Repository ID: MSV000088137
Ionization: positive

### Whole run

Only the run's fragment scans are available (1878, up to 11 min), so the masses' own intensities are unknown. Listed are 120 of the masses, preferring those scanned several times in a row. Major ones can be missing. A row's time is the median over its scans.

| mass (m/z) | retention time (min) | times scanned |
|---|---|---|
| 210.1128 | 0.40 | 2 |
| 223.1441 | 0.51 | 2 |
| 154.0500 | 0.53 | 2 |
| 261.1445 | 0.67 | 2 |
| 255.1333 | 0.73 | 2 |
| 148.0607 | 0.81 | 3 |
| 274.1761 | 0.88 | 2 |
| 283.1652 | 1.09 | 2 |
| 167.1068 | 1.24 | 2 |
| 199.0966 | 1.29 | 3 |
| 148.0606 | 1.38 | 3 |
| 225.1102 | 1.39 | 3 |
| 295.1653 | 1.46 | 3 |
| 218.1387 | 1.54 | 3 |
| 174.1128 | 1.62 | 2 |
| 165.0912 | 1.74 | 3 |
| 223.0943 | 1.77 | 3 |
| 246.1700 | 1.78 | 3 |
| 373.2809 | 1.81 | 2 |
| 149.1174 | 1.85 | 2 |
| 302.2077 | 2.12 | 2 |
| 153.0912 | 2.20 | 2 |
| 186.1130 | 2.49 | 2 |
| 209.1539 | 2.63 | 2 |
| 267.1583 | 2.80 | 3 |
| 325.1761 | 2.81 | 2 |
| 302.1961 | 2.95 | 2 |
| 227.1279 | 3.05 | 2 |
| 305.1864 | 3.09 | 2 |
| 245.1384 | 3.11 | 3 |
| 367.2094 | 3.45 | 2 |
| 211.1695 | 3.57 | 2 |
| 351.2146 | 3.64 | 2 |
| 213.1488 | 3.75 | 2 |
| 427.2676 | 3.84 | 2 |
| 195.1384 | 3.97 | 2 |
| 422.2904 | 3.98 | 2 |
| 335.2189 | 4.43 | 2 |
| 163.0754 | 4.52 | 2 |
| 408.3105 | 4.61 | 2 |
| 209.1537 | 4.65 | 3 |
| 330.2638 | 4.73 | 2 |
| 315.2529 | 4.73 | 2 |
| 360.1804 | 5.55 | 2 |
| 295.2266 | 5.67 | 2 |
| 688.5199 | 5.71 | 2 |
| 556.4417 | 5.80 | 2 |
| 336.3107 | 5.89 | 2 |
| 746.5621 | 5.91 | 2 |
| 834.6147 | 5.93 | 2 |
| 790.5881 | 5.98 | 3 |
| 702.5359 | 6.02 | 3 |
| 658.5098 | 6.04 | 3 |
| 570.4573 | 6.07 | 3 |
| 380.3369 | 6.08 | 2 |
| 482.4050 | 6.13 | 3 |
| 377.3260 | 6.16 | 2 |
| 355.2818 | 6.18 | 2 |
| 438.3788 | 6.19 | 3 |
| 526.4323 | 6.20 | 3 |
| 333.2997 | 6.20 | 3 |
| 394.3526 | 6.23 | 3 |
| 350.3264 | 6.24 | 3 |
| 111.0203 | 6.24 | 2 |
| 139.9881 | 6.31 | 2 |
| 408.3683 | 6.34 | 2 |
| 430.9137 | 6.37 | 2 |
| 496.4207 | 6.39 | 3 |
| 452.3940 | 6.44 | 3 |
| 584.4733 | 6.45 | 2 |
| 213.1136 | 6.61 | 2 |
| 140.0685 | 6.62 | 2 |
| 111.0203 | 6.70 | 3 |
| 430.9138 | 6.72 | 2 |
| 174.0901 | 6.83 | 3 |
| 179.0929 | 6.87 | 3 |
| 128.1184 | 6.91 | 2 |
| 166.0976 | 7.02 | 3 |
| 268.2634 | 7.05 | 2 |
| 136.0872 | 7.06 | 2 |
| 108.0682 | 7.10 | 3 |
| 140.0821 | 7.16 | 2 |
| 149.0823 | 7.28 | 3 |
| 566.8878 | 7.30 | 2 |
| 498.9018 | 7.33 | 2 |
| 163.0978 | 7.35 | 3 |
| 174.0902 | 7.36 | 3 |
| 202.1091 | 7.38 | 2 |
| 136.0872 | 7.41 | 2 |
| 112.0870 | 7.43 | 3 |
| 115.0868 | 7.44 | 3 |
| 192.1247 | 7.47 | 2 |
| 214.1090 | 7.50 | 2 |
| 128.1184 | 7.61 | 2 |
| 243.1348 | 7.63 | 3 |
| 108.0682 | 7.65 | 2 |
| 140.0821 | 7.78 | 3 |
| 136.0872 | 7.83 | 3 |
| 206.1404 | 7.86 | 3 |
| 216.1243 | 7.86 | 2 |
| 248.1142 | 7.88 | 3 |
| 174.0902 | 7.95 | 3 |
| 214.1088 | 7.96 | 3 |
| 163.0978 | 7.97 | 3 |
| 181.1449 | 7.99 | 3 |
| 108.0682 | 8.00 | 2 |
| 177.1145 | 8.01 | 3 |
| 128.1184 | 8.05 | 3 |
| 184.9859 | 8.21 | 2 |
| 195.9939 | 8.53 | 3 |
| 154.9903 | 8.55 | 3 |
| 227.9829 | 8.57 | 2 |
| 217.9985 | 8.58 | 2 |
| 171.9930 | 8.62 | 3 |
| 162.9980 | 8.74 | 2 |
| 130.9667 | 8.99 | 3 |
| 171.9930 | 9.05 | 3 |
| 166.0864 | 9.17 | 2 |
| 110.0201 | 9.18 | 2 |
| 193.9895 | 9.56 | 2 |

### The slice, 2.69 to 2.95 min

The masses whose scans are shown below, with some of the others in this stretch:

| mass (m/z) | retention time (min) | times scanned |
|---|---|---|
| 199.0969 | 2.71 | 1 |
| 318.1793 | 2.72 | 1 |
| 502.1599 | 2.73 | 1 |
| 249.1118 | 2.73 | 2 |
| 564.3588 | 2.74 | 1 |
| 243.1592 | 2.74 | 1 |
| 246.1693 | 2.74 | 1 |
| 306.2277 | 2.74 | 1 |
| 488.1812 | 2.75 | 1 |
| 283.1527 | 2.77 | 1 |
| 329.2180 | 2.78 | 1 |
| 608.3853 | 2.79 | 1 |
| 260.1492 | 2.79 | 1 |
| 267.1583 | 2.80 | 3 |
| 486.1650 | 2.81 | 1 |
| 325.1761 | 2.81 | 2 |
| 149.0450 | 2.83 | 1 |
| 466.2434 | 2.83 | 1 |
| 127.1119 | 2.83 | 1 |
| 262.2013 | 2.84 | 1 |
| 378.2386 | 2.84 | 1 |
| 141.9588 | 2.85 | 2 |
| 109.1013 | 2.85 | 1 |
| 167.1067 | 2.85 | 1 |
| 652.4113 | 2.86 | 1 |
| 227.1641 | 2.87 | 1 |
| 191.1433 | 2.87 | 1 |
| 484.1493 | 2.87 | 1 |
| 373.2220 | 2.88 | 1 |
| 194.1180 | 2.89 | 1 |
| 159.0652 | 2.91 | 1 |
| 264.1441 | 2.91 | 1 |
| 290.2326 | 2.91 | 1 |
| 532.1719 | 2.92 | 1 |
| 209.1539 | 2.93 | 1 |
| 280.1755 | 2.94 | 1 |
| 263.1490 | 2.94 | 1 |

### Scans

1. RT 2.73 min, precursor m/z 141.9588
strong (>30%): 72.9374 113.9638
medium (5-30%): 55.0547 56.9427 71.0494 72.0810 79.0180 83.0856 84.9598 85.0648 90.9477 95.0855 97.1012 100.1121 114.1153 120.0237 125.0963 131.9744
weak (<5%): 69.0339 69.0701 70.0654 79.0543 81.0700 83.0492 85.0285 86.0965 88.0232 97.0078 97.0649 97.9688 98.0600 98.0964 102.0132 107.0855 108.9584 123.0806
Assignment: Likely inorganic or metal-containing ion.

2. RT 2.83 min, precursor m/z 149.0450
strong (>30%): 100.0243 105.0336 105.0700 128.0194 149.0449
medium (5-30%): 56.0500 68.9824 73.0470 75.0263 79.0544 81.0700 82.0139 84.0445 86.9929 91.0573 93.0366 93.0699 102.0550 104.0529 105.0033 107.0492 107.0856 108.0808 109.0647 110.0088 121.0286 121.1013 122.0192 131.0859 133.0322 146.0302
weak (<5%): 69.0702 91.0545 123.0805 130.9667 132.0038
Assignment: Small ions: 84.0445 C4H6NO+, 79.0544 C6H7+, 56.0500 C3H6N+. Commonly read as 84.0445 (glutamate or glutamine fragment), though other structures fit.

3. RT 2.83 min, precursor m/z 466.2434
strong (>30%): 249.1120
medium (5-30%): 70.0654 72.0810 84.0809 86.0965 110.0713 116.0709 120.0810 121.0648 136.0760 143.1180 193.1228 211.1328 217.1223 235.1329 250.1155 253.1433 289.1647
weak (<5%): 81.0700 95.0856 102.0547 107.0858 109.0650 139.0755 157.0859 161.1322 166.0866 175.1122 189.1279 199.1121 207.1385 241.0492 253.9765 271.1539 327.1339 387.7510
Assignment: Best ion formula, uncertain: C24H36NO8+.
Annotated peaks:
- 121.0648 C8H9O+
- 139.0755 C8H11O2+
- 189.1279 C13H17O+
- 193.1228 C12H17O2+
- 199.1121 C14H15O+
- 211.1328 C12H19O3+
- 217.1223 C14H17O2+
- 235.1329 C14H19O3+
- 249.1120 C14H17O4+
- 253.1433 C14H21O4+
- 289.1647 C14H25O6+

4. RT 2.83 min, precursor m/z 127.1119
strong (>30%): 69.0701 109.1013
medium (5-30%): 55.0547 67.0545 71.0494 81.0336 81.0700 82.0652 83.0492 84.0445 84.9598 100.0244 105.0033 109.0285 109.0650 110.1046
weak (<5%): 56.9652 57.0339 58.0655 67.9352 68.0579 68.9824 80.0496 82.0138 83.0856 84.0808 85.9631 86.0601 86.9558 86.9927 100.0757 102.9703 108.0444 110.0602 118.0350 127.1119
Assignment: Composition C8H15O+; not identified further.
Ranked candidates for C8H14O [M+H]+:
- 17% sulcatone, CC(=O)CCC=C(C)C
- 5% 5-Octen-2-one, CCC=CCCC(C)=O
- 5% 5-Methyl-5-hepten-2-one, CC=C(C)CCC(C)=O
- 73% something else
Annotated peaks:
- 55.0547 C4H7+ (loss of C4H8O)
- 67.0545 C5H7+ (loss of C3H8O)
- 69.0701 C5H9+ (loss of C3H6O)
- 71.0494 C4H7O+ (loss of C4H8)
- 81.0700 C6H9+ (loss of C2H6O)
- 83.0492 C5H7O+ (loss of C3H8)
- 109.1013 C8H13+ (loss of H2O)
- 127.1119 C8H15O+ precursor

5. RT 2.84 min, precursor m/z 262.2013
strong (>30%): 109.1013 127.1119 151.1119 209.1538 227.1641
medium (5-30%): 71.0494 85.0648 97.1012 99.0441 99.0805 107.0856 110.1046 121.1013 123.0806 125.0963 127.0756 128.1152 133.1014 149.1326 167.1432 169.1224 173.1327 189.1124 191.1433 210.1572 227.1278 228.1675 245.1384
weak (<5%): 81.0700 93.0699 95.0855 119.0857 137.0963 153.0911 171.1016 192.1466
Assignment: Ion C13H28NO4+, likely [M+NH4]+ of C13H24O4; structure open.
Ranked candidates for C13H24O4 [M+NH4]+:
- 11% CC(=O)CCC(O)C1(C)CCC(C(C)(C)O)O1
- 89% something else
Annotated peaks:
- 71.0494 C4H7O+
- 85.0648 C5H9O+
- 93.0699 C7H9+
- 95.0855 C7H11+
- 97.1012 C7H13+
- 99.0441 C5H7O2+
- 99.0805 C6H11O+
- 107.0856 C8H11+
- 109.1013 C8H13+
- 121.1013 C9H13+
- 123.0806 C8H11O+
- 125.0963 C8H13O+
- 127.0756 C7H11O2+
- 127.1119 C8H15O+
- 133.1014 C10H13+
- 149.1326 C11H17+
- 151.1119 C10H15O+
- 167.1432 C11H19O+
- 169.1224 C10H17O2+
- 173.1327 C13H17+
- 189.1124 C9H17O4+ (loss of C4H11N)
- 191.1433 C13H19O+
- 209.1538 C13H21O2+ (loss of 2 H2O + NH3)
- 227.1641 C13H23O3+ (loss of H2O + NH3)

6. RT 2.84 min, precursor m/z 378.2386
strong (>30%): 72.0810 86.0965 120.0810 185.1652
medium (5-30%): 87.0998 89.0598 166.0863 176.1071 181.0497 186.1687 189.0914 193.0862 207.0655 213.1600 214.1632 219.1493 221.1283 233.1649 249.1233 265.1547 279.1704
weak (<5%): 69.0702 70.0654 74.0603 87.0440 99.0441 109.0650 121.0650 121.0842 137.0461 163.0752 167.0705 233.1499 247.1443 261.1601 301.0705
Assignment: Ion C20H32N3O4+, likely [M+H]+ of C20H31N3O4; structure open.
Ranked candidates for C20H31N3O4 [M+H]+:
- 19% Val-Leu-Phe, CC(C)CC(NC(=O)C(N)C(C)C)C(=O)NC(Cc1ccccc1)C(=O)O
- 8% Val-Ile-Phe, CCC(C)C(NC(=O)C(N)C(C)C)C(=O)NC(Cc1ccccc1)C(=O)O
- 73% something else
Annotated peaks:
- 72.0810 C4H10N+
- 86.0965 C5H12N+
- 87.0440 C4H7O2+
- 120.0810 C8H10N+
- 163.0752 C10H11O2+
- 166.0863 C9H12NO2+
- 176.1071 C11H14NO+
- 181.0497 C9H9O4+
- 185.1652 C10H21N2O+
- 189.0914 C12H13O2+
- 193.0862 C11H13O3+
- 207.0655 C11H11O4+
- 213.1600 C11H21N2O2+
- 219.1493 C13H19N2O+
- 221.1283 C12H17N2O2+
- 233.1649 C14H21N2O+
- 247.1443 C14H19N2O2+
- 249.1233 C13H17N2O3+
- 265.1547 C14H21N2O3+
- 279.1704 C15H23N2O3+ (loss of C5H9NO)

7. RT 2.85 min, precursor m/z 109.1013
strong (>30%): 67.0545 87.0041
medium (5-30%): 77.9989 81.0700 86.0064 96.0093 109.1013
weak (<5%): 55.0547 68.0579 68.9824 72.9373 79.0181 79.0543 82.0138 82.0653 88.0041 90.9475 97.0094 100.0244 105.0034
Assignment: Composition C8H13+; not identified further. This scan alone may not settle the call. Some main peaks are unassigned, so the spectrum may be mixed.

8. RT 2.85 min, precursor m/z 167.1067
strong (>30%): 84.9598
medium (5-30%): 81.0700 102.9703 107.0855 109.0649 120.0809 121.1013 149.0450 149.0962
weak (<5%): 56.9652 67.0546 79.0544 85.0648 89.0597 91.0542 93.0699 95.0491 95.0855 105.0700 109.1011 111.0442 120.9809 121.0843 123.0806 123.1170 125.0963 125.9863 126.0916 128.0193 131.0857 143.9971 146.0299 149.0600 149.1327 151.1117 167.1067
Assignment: Ion C10H15O2+, likely [M+H]+ of C10H14O2; structure open. Some main peaks are unassigned, so the spectrum may be mixed.

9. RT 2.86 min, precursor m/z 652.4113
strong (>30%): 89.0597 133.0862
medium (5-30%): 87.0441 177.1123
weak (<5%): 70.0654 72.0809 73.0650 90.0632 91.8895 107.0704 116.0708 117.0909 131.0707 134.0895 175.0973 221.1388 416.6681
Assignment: C28H58O15, [M+NH4]+: HO-PEG14-OH or an isomer (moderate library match). OCCOCCOCCOCCOCCOCCOCCOCCOCCOCCOCCOCCOCCOCCO.
Annotated peaks:
- 73.0650 C4H9O+
- 87.0441 C4H7O2+
- 89.0597 C4H9O2+
- 117.0909 C6H13O2+
- 131.0707 C6H11O3+
- 133.0862 C6H13O3+
- 175.0973 C8H15O4+
- 177.1123 C8H17O4+
- 221.1388 C10H21O5+

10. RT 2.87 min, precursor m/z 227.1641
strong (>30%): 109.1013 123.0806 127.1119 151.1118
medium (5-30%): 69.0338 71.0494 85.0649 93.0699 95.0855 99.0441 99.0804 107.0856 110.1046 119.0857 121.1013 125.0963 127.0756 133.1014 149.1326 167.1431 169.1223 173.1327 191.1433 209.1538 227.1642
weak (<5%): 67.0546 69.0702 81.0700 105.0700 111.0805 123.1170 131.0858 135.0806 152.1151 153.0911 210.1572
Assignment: Elutes with scan 5, and the two masses fit one molecule, C13H24O4, as [M+NH4]+ there and [M+H-H2O]+ here. That would make the ion C13H23O3+.
Annotated peaks:
- 67.0546 C5H7+
- 69.0338 C4H5O+
- 71.0494 C4H7O+
- 81.0700 C6H9+
- 85.0649 C5H9O+
- 93.0699 C7H9+
- 95.0855 C7H11+
- 99.0441 C5H7O2+
- 99.0804 C6H11O+
- 107.0856 C8H11+
- 109.1013 C8H13+
- 119.0857 C9H11+
- 121.1013 C9H13+
- 123.0806 C8H11O+
- 123.1170 C9H15+
- 125.0963 C8H13O+
- 127.0756 C7H11O2+
- 127.1119 C8H15O+
- 131.0858 C10H11+
- 133.1014 C10H13+
- 149.1326 C11H17+ (loss of C2H6O3)
- 151.1118 C10H15O+ (loss of C3H8O2)
- 153.0911 C9H13O2+ (loss of C4H10O)
- 167.1431 C11H19O+ (loss of C2H4O2)
- 169.1223 C10H17O2+ (loss of C3H6O)
- 173.1327 C13H17+ (loss of 3 H2O)
- 191.1433 C13H19O+ (loss of 2 H2O)
- 209.1538 C13H21O2+ (loss of H2O)
- 227.1642 C13H23O3+ precursor

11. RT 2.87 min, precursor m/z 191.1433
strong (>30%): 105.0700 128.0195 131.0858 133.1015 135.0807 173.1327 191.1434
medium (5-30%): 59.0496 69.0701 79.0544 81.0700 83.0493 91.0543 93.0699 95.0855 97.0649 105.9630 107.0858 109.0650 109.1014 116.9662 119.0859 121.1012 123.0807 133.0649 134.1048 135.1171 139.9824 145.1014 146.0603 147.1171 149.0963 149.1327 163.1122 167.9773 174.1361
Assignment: Composition C13H19O+; not identified further.
Annotated peaks:
- 59.0496 C3H7O+
- 69.0701 C5H9+
- 79.0544 C6H7+
- 81.0700 C6H9+
- 83.0493 C5H7O+
- 91.0543 C7H7+
- 93.0699 C7H9+ (loss of C6H10O)
- 95.0855 C7H11+ (loss of C6H8O)
- 97.0649 C6H9O+ (loss of C7H10)
- 105.0700 C8H9+ (loss of C5H10O)
- 107.0858 C8H11+ (loss of C5H8O)
- 109.0650 C7H9O+ (loss of C6H10)
- 109.1014 C8H13+ (loss of C5H6O)
- 119.0859 C9H11+ (loss of C4H8O)
- 121.1012 C9H13+ (loss of C4H6O)
- 123.0807 C8H11O+ (loss of C5H8)
- 131.0858 C10H11+ (loss of C3H8O)
- 133.0649 C9H9O+ (loss of C4H10)
- 133.1015 C10H13+ (loss of C3H6O)
- 135.0807 C9H11O+ (loss of C4H8)
- 135.1171 C10H15+ (loss of C3H4O)
- 145.1014 C11H13+ (loss of C2H6O)
- 147.1171 C11H15+ (loss of C2H4O)
- 149.0963 C10H13O+ (loss of C3H6)
- 149.1327 C11H17+ (loss of C2H2O)
- 163.1122 C11H15O+ (loss of C2H4)
- 173.1327 C13H17+ (loss of H2O)
- 191.1434 C13H19O+ precursor

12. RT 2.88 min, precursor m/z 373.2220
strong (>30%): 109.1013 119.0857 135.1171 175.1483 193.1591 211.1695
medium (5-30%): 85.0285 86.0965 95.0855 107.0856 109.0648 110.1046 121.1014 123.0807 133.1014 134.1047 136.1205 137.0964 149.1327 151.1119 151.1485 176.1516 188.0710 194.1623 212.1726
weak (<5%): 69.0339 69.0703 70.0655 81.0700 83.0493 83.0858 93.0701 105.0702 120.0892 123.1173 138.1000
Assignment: C19H32O7, [M+H]+, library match (level 2). SMILES CC1=C(CCC(C)OC2OC(CO)C(O)C(O)C2O)C(C)(C)CC(=O)C1 Isomers are not excluded.
Annotated peaks:
- 81.0700 C6H9+
- 83.0493 C5H7O+
- 83.0858 C6H11+
- 85.0285 C4H5O2+
- 93.0701 C7H9+
- 95.0855 C7H11+
- 105.0702 C8H9+
- 107.0856 C8H11+
- 109.0648 C7H9O+
- 109.1013 C8H13+
- 119.0857 C9H11+
- 121.1014 C9H13+
- 123.0807 C8H11O+
- 123.1173 C9H15+
- 133.1014 C10H13+
- 135.1171 C10H15+
- 137.0964 C9H13O+
- 149.1327 C11H17+
- 151.1119 C10H15O+
- 151.1485 C11H19+
- 175.1483 C13H19+
- 193.1591 C13H21O+
- 211.1695 C13H23O2+

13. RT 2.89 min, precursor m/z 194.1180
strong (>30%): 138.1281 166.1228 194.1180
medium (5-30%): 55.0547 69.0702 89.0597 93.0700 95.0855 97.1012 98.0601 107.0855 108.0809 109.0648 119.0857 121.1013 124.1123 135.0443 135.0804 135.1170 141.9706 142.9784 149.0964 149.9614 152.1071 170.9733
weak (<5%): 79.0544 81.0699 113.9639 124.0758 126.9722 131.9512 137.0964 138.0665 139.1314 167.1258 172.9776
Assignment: Best ion formula, uncertain: C11H16NO2+. This scan alone may not settle the call.
Annotated peaks:
- 55.0547 C4H7+
- 69.0702 C5H9+
- 79.0544 C6H7+
- 81.0699 C6H9+
- 93.0700 C7H9+
- 95.0855 C7H11+ (loss of C4H5NO2)
- 97.1012 C7H13+ (loss of C4H3NO2)
- 98.0601 C5H8NO+ (loss of C6H8O)
- 107.0855 C8H11+ (loss of C3H5NO2)
- 108.0809 C7H10N+ (loss of C4H6O2)
- 109.0648 C7H9O+ (loss of C4H7NO)
- 119.0857 C9H11+ (loss of C2H5NO2)
- 121.1013 C9H13+ (loss of C2H3NO2)
- 124.0758 C7H10NO+ (loss of C4H6O)
- 124.1123 C8H14N+ (loss of C3H2O2)
- 135.0443 C8H7O2+ (loss of C3H9N)
- 135.0804 C9H11O+ (loss of C2H5NO)
- 135.1170 C10H15+ (loss of CHNO2)
- 137.0964 C9H13O+ (loss of C2H3NO)
- 138.1281 C9H16N+ (loss of C2O2)
- 149.0964 C10H13O+ (loss of CH3NO)
- 152.1071 C9H14NO+ (loss of C2H2O)
- 166.1228 C10H16NO+ (loss of CO)
- 194.1180 C11H16NO2+ precursor

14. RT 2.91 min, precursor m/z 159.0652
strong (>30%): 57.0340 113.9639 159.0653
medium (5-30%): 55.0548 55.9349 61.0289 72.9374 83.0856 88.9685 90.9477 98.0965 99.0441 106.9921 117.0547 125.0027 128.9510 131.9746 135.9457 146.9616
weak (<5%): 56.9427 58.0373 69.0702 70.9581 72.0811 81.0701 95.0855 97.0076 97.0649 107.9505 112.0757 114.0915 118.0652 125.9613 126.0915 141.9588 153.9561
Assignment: Composition C7H11O4+; not identified further.
Ranked candidates:
- 8% [(E)-3-acetyloxyprop-2-enyl] acetate, CC(=O)OC=CCOC(C)=O as [M+H]+
- 7% 2-acetyloxyprop-1-enyl acetate, CC(=O)OC=C(C)OC(C)=O as [M+H]+
- 5% Glyceryl diacetate, CC(=O)OCC(CO)OC(C)=O as [M+H-H2O]+
- 80% something else
Annotated peaks:
- 55.0548 C4H7+
- 57.0340 C3H5O+
- 61.0289 C2H5O2+ (loss of C5H6O2)
- 99.0441 C5H7O2+ (loss of C2H4O2)
- 117.0547 C5H9O3+ (loss of C2H2O)
- 159.0653 C7H11O4+ precursor

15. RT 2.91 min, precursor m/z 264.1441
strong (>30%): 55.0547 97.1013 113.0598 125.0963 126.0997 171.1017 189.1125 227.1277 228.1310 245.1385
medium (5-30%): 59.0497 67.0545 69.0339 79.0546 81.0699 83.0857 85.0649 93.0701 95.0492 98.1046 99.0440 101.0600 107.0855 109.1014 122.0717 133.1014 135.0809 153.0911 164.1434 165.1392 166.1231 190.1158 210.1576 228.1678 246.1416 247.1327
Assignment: Ion C11H22NO6+, likely [M+NH4]+ of C11H18O6; structure open.
Annotated peaks:
- 55.0547 C4H7+
- 59.0497 C3H7O+
- 67.0545 C5H7+
- 69.0339 C4H5O+
- 79.0546 C6H7+
- 81.0699 C6H9+
- 83.0857 C6H11+
- 85.0649 C5H9O+
- 93.0701 C7H9+
- 95.0492 C6H7O+
- 97.1013 C7H13+
- 99.0440 C5H7O2+
- 101.0600 C5H9O2+
- 107.0855 C8H11+
- 109.1014 C8H13+
- 113.0598 C6H9O2+
- 125.0963 C8H13O+
- 133.1014 C10H13+
- 135.0809 C9H11O+
- 153.0911 C9H13O2+
- 166.1231 C10H16NO+
- 171.1017 C9H15O3+ (loss of C2H7NO3)
- 189.1125 C9H17O4+ (loss of C2H5NO2)

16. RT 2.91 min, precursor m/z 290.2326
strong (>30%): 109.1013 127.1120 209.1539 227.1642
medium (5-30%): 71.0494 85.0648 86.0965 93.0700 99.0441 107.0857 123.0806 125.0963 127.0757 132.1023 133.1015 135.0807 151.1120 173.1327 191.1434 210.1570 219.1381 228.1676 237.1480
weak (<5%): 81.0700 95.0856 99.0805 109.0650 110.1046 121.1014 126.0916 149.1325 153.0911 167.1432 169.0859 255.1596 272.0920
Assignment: Ion C15H32NO4+, likely [M+NH4]+ of C15H28O4; structure open.
Annotated peaks:
- 71.0494 C4H7O+
- 81.0700 C6H9+
- 85.0648 C5H9O+
- 93.0700 C7H9+
- 95.0856 C7H11+
- 99.0441 C5H7O2+
- 99.0805 C6H11O+
- 107.0857 C8H11+
- 109.1013 C8H13+
- 123.0806 C8H11O+
- 125.0963 C8H13O+
- 127.0757 C7H11O2+
- 127.1120 C8H15O+
- 133.1015 C10H13+
- 135.0807 C9H11O+
- 149.1325 C11H17+
- 151.1120 C10H15O+
- 153.0911 C9H13O2+
- 173.1327 C13H17+
- 191.1434 C13H19O+
- 209.1539 C13H21O2+
- 227.1642 C13H23O3+

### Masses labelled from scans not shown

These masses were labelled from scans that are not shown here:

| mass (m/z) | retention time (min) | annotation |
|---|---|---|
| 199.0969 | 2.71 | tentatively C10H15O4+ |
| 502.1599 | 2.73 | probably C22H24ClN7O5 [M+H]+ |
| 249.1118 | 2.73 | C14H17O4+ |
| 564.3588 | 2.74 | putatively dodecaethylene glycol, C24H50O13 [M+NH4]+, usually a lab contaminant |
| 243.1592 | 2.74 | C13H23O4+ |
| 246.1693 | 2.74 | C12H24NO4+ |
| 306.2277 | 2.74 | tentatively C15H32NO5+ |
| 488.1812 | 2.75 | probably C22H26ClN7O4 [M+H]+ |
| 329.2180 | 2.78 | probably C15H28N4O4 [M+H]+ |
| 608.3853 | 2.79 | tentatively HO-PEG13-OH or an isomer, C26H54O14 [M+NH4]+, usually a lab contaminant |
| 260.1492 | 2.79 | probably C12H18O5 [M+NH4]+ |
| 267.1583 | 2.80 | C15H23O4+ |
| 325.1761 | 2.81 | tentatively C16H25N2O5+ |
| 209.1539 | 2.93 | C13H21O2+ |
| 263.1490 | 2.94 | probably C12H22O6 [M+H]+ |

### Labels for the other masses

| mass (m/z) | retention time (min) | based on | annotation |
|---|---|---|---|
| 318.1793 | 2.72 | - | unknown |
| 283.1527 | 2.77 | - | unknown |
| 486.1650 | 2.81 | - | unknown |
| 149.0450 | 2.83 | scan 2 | unknown |
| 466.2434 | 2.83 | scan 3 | tentatively C24H36NO8+ |
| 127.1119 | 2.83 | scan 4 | C8H15O+ |
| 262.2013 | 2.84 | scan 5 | probably C13H24O4 [M+NH4]+ |
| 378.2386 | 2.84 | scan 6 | probably C20H31N3O4 [M+H]+ |
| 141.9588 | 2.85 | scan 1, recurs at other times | probably an inorganic or metal-containing ion (perhaps background, or a peak's tail) |
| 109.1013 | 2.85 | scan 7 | probably C8H13+ (the spectrum may be mixed) |
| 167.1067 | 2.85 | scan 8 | probably C10H14O2 [M+H]+ (the spectrum may be mixed) |
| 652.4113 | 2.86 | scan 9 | tentatively HO-PEG14-OH or an isomer, C28H58O15 [M+NH4]+, usually a lab contaminant |
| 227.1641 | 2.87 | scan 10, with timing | probably [M+H-H2O]+ of the molecule that gives 262.2013 (C13H24O4) |
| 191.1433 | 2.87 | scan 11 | C13H19O+ |
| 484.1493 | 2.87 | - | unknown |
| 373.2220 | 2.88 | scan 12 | putatively CC1=C(CCC(C)OC2OC(CO)C(O)C(O)C2O)C(C)(C)CC(=O)C1 or an isomer, C19H32O7 [M+H]+ |
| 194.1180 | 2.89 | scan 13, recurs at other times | tentatively C11H16NO2+ (perhaps background, or a peak's tail) |
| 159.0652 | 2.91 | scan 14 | C7H11O4+ |
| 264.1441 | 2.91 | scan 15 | probably C11H18O6 [M+NH4]+ |
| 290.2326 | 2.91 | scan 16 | probably C15H28O4 [M+NH4]+ |
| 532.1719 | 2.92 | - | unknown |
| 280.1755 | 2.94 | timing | probably [M+NH4]+ of the molecule that gives 263.1490 (C12H22O6) |

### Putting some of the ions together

- At 2.84 min, 2 masses probably come from one molecule, C13H24O4: 262.2013 [M+NH4]+ and 227.1641 [M+H-H2O]+.
- At 2.94 min, 2 masses probably come from one molecule, C12H22O6: 263.1490 [M+H]+ and 280.1755 [M+NH4]+.